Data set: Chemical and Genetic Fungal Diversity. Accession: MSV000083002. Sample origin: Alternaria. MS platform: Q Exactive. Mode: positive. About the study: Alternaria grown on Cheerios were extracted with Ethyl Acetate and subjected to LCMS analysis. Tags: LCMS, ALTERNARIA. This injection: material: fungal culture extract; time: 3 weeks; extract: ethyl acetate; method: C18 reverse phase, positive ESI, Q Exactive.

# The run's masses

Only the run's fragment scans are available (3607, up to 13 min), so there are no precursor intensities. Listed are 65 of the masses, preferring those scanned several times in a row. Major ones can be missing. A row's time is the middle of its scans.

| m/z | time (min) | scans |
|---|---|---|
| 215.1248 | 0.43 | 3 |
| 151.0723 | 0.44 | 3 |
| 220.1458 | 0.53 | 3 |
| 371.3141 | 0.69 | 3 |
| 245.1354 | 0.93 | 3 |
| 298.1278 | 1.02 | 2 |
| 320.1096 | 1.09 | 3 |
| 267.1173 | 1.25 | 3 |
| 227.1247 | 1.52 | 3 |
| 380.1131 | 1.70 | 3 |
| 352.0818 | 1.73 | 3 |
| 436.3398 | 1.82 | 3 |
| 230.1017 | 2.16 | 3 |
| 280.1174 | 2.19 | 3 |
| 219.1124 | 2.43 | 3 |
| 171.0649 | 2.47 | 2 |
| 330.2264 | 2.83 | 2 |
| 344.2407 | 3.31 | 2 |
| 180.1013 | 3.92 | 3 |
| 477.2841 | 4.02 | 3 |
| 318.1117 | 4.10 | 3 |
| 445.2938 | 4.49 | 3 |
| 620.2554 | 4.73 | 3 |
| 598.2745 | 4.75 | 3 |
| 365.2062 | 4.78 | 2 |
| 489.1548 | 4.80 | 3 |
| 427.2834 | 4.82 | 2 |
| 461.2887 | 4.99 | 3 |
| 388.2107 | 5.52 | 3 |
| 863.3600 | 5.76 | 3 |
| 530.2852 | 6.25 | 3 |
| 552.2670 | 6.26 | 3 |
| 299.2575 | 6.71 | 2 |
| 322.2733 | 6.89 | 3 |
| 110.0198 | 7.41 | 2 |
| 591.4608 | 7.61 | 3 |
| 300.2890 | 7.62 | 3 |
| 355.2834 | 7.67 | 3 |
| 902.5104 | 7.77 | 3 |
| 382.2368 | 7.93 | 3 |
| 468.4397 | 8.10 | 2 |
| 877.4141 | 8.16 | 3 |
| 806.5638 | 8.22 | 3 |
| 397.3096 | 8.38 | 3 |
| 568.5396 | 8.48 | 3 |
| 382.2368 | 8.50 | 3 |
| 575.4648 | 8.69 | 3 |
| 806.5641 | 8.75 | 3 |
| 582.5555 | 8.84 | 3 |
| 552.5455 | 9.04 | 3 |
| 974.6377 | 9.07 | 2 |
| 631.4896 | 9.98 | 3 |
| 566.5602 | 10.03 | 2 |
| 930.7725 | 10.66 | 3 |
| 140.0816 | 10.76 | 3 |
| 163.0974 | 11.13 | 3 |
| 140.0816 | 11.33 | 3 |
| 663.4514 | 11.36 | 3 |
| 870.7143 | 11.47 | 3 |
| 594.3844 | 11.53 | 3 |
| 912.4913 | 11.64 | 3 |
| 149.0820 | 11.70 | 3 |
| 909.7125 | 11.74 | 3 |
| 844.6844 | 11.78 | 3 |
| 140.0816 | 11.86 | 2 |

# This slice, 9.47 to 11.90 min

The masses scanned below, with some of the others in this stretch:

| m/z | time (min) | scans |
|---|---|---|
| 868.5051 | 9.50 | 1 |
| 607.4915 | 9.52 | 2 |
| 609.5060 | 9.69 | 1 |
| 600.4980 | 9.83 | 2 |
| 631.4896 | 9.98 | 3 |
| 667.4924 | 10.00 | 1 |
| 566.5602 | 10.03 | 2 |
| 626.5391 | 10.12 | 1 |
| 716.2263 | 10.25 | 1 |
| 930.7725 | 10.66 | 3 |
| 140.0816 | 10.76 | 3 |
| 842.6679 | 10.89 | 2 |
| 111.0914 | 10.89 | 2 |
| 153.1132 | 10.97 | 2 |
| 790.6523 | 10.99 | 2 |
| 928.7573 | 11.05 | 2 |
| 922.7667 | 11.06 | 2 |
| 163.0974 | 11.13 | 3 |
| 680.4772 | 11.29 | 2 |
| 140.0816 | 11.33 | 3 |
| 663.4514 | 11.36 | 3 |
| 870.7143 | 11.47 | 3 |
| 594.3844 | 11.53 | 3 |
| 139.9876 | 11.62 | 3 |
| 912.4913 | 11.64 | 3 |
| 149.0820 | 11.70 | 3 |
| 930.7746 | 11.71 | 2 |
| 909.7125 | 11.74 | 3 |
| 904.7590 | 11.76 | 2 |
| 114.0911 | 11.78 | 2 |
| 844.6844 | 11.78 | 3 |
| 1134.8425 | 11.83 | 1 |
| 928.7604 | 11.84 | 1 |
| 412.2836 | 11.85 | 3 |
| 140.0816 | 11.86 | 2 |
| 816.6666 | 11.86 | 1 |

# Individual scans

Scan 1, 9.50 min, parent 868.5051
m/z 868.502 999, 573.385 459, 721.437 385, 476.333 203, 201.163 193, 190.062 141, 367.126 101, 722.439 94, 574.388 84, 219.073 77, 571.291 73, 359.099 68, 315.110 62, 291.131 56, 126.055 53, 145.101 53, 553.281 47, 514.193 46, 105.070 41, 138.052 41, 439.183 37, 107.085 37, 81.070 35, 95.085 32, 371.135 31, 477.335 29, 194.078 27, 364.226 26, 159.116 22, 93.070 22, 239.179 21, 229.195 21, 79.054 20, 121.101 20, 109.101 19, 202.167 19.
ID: Fragments with one fitting formula: 145.101 C11H13+, 126.055 C6H8NO2+, 107.085 C8H11+, 105.070 C8H9+, 95.085 C7H11+, 81.070 C6H9+.

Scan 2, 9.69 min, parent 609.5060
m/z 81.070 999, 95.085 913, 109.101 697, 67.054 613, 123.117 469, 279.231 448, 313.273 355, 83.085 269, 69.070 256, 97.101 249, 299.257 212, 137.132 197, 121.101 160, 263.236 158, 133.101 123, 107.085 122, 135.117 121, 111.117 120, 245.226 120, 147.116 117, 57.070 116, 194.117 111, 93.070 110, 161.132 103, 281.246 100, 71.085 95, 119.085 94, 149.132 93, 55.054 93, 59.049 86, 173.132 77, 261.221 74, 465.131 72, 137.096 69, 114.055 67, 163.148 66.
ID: Fragments with one fitting formula: 173.132 C13H17+, 163.148 C12H19+, 161.132 C12H17+, 149.132 C11H17+, 147.116 C11H15+, 137.132 C10H17+, 137.096 C9H13O+, 135.117 C10H15+, 133.101 C10H13+, 123.117 C9H15+, 121.101 C9H13+, 119.085 C9H11+, 114.055 C5H8NO2+, 111.117 C8H15+, 109.101 C8H13+, 107.085 C8H11+, 97.101 C7H13+, 95.085 C7H11+, 93.070 C7H9+, 83.085 C6H11+, 81.070 C6H9+, 71.085 C5H11+, 69.070 C5H9+, 67.054 C5H7+, 59.049 C3H7O+, 57.070 C4H9+, 55.054 C4H7+. Ranked ion formulas (unconfirmed): C37H69O6+, score 0.49.

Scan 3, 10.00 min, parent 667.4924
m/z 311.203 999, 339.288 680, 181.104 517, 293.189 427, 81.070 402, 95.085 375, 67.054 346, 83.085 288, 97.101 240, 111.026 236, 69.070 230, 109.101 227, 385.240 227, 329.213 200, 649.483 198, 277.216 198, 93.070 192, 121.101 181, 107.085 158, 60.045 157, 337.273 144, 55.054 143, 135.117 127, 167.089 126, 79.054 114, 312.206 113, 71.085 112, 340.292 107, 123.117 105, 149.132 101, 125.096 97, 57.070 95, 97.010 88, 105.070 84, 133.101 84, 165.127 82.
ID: Mass differences fit H2O to 649.483. Fragments with one fitting formula: 165.127 C11H17O+, 149.132 C11H17+, 135.117 C10H15+, 133.101 C10H13+, 125.096 C8H13O+, 123.117 C9H15+, 121.101 C9H13+, 109.101 C8H13+, 107.085 C8H11+, 105.070 C8H9+, 97.101 C7H13+, 95.085 C7H11+, 93.070 C7H9+, 83.085 C6H11+, 81.070 C6H9+, 79.054 C6H7+, 71.085 C5H11+, 69.070 C5H9+, 67.054 C5H7+, 60.045 C2H6NO+, 57.070 C4H9+, 55.054 C4H7+.

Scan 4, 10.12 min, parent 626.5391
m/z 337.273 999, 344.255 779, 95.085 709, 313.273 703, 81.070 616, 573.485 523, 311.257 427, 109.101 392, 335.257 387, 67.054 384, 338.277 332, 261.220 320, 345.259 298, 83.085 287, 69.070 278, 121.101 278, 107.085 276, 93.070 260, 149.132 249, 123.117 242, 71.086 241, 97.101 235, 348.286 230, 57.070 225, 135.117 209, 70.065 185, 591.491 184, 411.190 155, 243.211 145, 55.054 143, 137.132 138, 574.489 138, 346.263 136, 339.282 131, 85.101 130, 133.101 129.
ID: Fragments with one fitting formula: 149.132 C11H17+, 137.132 C10H17+, 135.117 C10H15+, 133.101 C10H13+, 123.117 C9H15+, 121.101 C9H13+, 109.101 C8H13+, 107.085 C8H11+, 97.101 C7H13+, 95.085 C7H11+, 93.070 C7H9+, 85.101 C6H13+, 83.085 C6H11+, 81.070 C6H9+, 71.086 C5H11+, 70.065 C4H8N+, 69.070 C5H9+, 67.054 C5H7+, 57.070 C4H9+, 55.054 C4H7+.

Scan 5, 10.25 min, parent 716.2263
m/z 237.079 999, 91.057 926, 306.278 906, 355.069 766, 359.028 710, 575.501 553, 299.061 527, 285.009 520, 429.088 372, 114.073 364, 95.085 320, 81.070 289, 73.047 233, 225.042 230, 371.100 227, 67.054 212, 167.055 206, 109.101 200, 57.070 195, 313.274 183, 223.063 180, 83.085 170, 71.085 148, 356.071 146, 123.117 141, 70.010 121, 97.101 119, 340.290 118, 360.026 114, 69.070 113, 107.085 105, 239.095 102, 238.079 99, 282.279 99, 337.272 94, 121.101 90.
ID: Reads as siloxane background ion. Estimated probability 0.95.

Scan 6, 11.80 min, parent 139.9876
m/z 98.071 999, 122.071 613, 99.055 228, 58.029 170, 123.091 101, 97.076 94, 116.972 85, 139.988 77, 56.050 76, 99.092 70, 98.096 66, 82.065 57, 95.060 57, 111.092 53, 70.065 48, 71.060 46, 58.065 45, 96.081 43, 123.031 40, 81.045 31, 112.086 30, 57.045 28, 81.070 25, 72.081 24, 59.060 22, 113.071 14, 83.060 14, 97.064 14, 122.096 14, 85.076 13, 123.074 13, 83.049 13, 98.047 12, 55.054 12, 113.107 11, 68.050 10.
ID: No annotation.

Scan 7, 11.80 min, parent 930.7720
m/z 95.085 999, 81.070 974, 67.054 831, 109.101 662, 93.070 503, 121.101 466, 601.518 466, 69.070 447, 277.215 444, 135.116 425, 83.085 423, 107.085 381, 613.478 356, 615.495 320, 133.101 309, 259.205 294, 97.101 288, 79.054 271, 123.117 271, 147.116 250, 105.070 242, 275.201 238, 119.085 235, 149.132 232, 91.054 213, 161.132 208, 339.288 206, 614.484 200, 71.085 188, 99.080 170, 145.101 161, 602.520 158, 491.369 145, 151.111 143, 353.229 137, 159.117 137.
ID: Ion C57H104NO8+, likely [M+NH4]+ of C57H100O8; structure open. Estimated probability 0.87.
Peak formulas, by exact mass: 67.054 C5H7+; 69.070 C5H9+; 71.085 C5H11+; 79.054 C6H7+; 81.070 C6H9+; 83.085 C6H11+; 91.054 C7H7+; 93.070 C7H9+; 95.085 C7H11+; 97.101 C7H13+; 99.080 C6H11O+; 105.070 C8H9+; 107.085 C8H11+; 109.101 C8H13+; 119.085 C9H11+; 121.101 C9H13+; 123.117 C9H15+; 133.101 C10H13+; 135.116 C10H15+; 145.101 C11H13+; 147.116 C11H15+; 149.132 C11H17+; 151.111 C10H15O+; 159.117 C12H15+; 161.132 C12H17+; 259.205 C18H27O+; 275.201 C18H27O2+; 277.215 C18H29O2+; 339.288 C21H39O3+; 601.518 C39H69O4+; 615.495 C39H67O5+

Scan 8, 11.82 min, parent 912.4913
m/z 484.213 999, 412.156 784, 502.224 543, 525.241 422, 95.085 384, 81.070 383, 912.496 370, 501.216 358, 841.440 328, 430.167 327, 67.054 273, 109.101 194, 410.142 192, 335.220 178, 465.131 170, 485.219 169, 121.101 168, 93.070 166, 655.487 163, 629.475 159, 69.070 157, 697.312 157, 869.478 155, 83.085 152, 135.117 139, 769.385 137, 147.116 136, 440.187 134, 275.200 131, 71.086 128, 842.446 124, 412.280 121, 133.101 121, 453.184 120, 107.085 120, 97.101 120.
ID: Fragments with one fitting formula: 147.116 C11H15+, 135.117 C10H15+, 133.101 C10H13+, 121.101 C9H13+, 109.101 C8H13+, 107.085 C8H11+, 97.101 C7H13+, 95.085 C7H11+, 93.070 C7H9+, 83.085 C6H11+, 81.070 C6H9+, 71.086 C5H11+, 69.070 C5H9+, 67.054 C5H7+.

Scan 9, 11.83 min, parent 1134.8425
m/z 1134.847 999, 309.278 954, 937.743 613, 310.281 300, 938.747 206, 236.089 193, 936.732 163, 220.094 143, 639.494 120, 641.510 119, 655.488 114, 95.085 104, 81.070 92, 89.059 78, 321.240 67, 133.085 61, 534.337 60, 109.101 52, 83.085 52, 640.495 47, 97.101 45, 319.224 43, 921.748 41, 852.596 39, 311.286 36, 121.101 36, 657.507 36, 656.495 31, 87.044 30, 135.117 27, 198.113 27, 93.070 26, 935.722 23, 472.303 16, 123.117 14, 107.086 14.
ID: Fragments with one fitting formula: 133.085 C6H13O3+, 109.101 C8H13+, 95.085 C7H11+, 89.059 C4H9O2+, 83.085 C6H11+, 81.070 C6H9+.

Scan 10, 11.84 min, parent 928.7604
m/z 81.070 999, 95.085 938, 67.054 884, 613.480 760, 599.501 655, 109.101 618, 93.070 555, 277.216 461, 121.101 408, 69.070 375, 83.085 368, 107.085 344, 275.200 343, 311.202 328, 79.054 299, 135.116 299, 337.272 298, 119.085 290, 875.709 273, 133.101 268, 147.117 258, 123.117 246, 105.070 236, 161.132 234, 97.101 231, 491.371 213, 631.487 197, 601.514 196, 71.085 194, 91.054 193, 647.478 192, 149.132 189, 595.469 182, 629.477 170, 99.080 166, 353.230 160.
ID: Ion formula probably C57H102NO8+.
Peak formulas, by exact mass: 67.054 C5H7+; 69.070 C5H9+; 71.085 C5H11+; 79.054 C6H7+; 81.070 C6H9+; 83.085 C6H11+; 91.054 C7H7+; 93.070 C7H9+; 95.085 C7H11+; 97.101 C7H13+; 99.080 C6H11O+; 105.070 C8H9+; 107.085 C8H11+; 109.101 C8H13+; 119.085 C9H11+; 121.101 C9H13+; 123.117 C9H15+; 133.101 C10H13+; 135.116 C10H15+; 147.117 C11H15+; 149.132 C11H17+; 161.132 C12H17+; 275.200 C18H27O2+; 277.216 C18H29O2+; 337.272 C21H37O3+; 491.371 C30H51O5+; 595.469 C39H63O4+; 599.501 C39H67O4+; 613.480 C39H65O5+; 629.477 C39H65O6+; 875.709 C57H95O6+ (loss of 2 H2O + NH3)

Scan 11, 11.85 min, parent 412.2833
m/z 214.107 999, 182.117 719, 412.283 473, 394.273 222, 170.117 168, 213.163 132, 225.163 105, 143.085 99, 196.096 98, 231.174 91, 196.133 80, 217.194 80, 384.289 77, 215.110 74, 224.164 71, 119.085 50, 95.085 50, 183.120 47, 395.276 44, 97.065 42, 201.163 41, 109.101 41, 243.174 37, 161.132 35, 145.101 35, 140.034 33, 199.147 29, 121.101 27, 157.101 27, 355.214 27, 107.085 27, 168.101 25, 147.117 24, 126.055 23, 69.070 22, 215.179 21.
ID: Composition C26H38NO3+; not identified further. Estimated probability 0.99. Class: Prenol lipids.
Peak formulas, by exact mass: 95.085 C7H11+; 97.065 C6H9O+; 109.101 C8H13+; 119.085 C9H11+; 143.085 C11H11+; 170.117 C9H16NO2+; 182.117 C10H16NO2+; 196.096 C10H14NO3+; 196.133 C11H18NO2+; 201.163 C15H21+; 213.163 C16H21+; 217.194 C16H25+; 224.164 C13H22NO2+; 225.163 C17H21+; 231.174 C16H23O+; 384.289 C25H38NO2+ (loss of CO); 394.273 C26H36NO2+ (loss of H2O); 412.283 precursor

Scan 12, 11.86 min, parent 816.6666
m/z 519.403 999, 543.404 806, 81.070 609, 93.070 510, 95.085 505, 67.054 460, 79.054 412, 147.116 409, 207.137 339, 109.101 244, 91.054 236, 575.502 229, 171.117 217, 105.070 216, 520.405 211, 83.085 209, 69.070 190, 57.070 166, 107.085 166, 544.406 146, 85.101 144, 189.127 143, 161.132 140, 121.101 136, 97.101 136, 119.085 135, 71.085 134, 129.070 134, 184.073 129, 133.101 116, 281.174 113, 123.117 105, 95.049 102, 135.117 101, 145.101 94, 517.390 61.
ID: Ion formula probably C50H90NO7+. Estimated probability 0.77.
Peak formulas, by exact mass: 57.070 C4H9+; 67.054 C5H7+; 69.070 C5H9+; 71.085 C5H11+; 79.054 C6H7+; 81.070 C6H9+; 83.085 C6H11+; 85.101 C6H13+; 91.054 C7H7+; 93.070 C7H9+; 95.049 C6H7O+; 95.085 C7H11+; 97.101 C7H13+; 105.070 C8H9+; 107.085 C8H11+; 109.101 C8H13+; 119.085 C9H11+; 121.101 C9H13+; 123.117 C9H15+; 129.070 C10H9+; 133.101 C10H13+; 135.117 C10H15+; 145.101 C11H13+; 147.116 C11H15+; 161.132 C12H17+; 171.117 C13H15+; 189.127 C13H17O+; 207.137 C13H19O2+; 281.174 C16H25O4+; 519.403 C32H55O5+; 543.404 C34H55O5+; 575.502 C37H67O4+

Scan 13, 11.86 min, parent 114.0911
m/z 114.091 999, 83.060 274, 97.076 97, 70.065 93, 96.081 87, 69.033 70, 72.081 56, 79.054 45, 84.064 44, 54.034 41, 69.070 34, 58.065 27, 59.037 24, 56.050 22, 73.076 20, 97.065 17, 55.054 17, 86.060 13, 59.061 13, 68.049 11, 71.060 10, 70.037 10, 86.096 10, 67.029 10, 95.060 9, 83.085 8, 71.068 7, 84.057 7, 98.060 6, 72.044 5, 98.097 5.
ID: Ion C6H12NO+, likely [M+H]+ of C6H11NO; structure open. Estimated probability 0.80.
Structure candidates for C6H11NO [M+H]+, most likely first: 41% Caprolactam, OC1=NCCCCC1; 4% 3-iminohexan-2-one, CCCC(=N)C(C)=O; 55% something else
Peak formulas, by exact mass: 54.034 C3H4N+ (loss of C3H8O); 55.054 C4H7+ (loss of C2H5NO); 56.050 C3H6N+ (loss of C3H6O); 58.065 C3H8N+ (loss of C3H4O); 68.049 C4H6N+ (loss of C2H6O); 69.033 C4H5O+ (loss of C2H7N); 69.070 C5H9+ (loss of CH3NO); 70.065 C4H8N+ (loss of C2H4O); 72.081 C4H10N+ (loss of C2H2O); 79.054 C6H7+ (loss of H2O + NH3); 86.060 C4H8NO+ (loss of C2H4); 96.081 C6H10N+ (loss of H2O); 97.065 C6H9O+ (loss of NH3); 114.091 precursor

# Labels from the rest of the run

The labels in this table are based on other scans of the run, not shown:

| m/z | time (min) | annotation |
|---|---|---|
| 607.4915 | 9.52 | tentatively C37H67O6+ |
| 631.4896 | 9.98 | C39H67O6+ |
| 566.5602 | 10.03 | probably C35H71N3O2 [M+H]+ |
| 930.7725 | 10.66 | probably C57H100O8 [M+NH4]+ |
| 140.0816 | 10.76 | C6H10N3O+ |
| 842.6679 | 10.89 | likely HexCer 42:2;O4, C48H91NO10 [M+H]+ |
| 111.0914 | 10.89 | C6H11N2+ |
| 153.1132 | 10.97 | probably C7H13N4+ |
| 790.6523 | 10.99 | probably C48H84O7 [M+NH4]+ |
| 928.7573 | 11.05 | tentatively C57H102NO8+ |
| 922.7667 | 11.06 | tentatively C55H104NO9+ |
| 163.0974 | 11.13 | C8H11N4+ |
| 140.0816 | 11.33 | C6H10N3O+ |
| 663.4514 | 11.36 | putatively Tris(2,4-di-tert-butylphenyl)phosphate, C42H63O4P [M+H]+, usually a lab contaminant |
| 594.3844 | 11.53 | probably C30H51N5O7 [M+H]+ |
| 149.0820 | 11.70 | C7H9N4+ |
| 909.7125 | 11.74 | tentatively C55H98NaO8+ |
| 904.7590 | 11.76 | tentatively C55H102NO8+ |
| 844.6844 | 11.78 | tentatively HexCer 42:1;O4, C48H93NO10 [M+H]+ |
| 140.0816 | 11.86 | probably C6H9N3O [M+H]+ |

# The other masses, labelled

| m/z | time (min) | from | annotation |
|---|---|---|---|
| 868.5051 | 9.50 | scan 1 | unknown |
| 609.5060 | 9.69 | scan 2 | unknown |
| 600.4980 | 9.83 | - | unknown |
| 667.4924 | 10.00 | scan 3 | unknown |
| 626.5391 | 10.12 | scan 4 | unknown |
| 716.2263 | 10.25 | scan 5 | probably a siloxane background ion |
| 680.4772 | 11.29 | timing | probably [M+NH4]+ of the molecule that gives 663.4514 (putatively Tris(2,4-di-tert-butylphenyl)phosphate), usually a lab contaminant |
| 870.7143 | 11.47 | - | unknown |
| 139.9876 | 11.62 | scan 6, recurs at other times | unknown (perhaps background, or a peak's tail) |
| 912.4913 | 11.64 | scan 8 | unknown |
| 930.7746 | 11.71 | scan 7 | probably C57H100O8 [M+NH4]+ |
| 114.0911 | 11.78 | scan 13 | probably C6H11NO [M+H]+ |
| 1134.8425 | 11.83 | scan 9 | unknown |
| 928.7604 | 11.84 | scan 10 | tentatively C57H102NO8+ |
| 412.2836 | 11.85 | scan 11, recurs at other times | C26H38NO3+ (perhaps background, or a peak's tail) |
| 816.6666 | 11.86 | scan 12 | tentatively C50H90NO7+ |

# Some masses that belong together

- At 11.36 min, 2 masses probably come from one molecule, putatively Tris(2,4-di-tert-butylphenyl)phosphate (C42H63O4P), usually a lab contaminant: 663.4514 [M+H]+ and 680.4772 [M+NH4]+.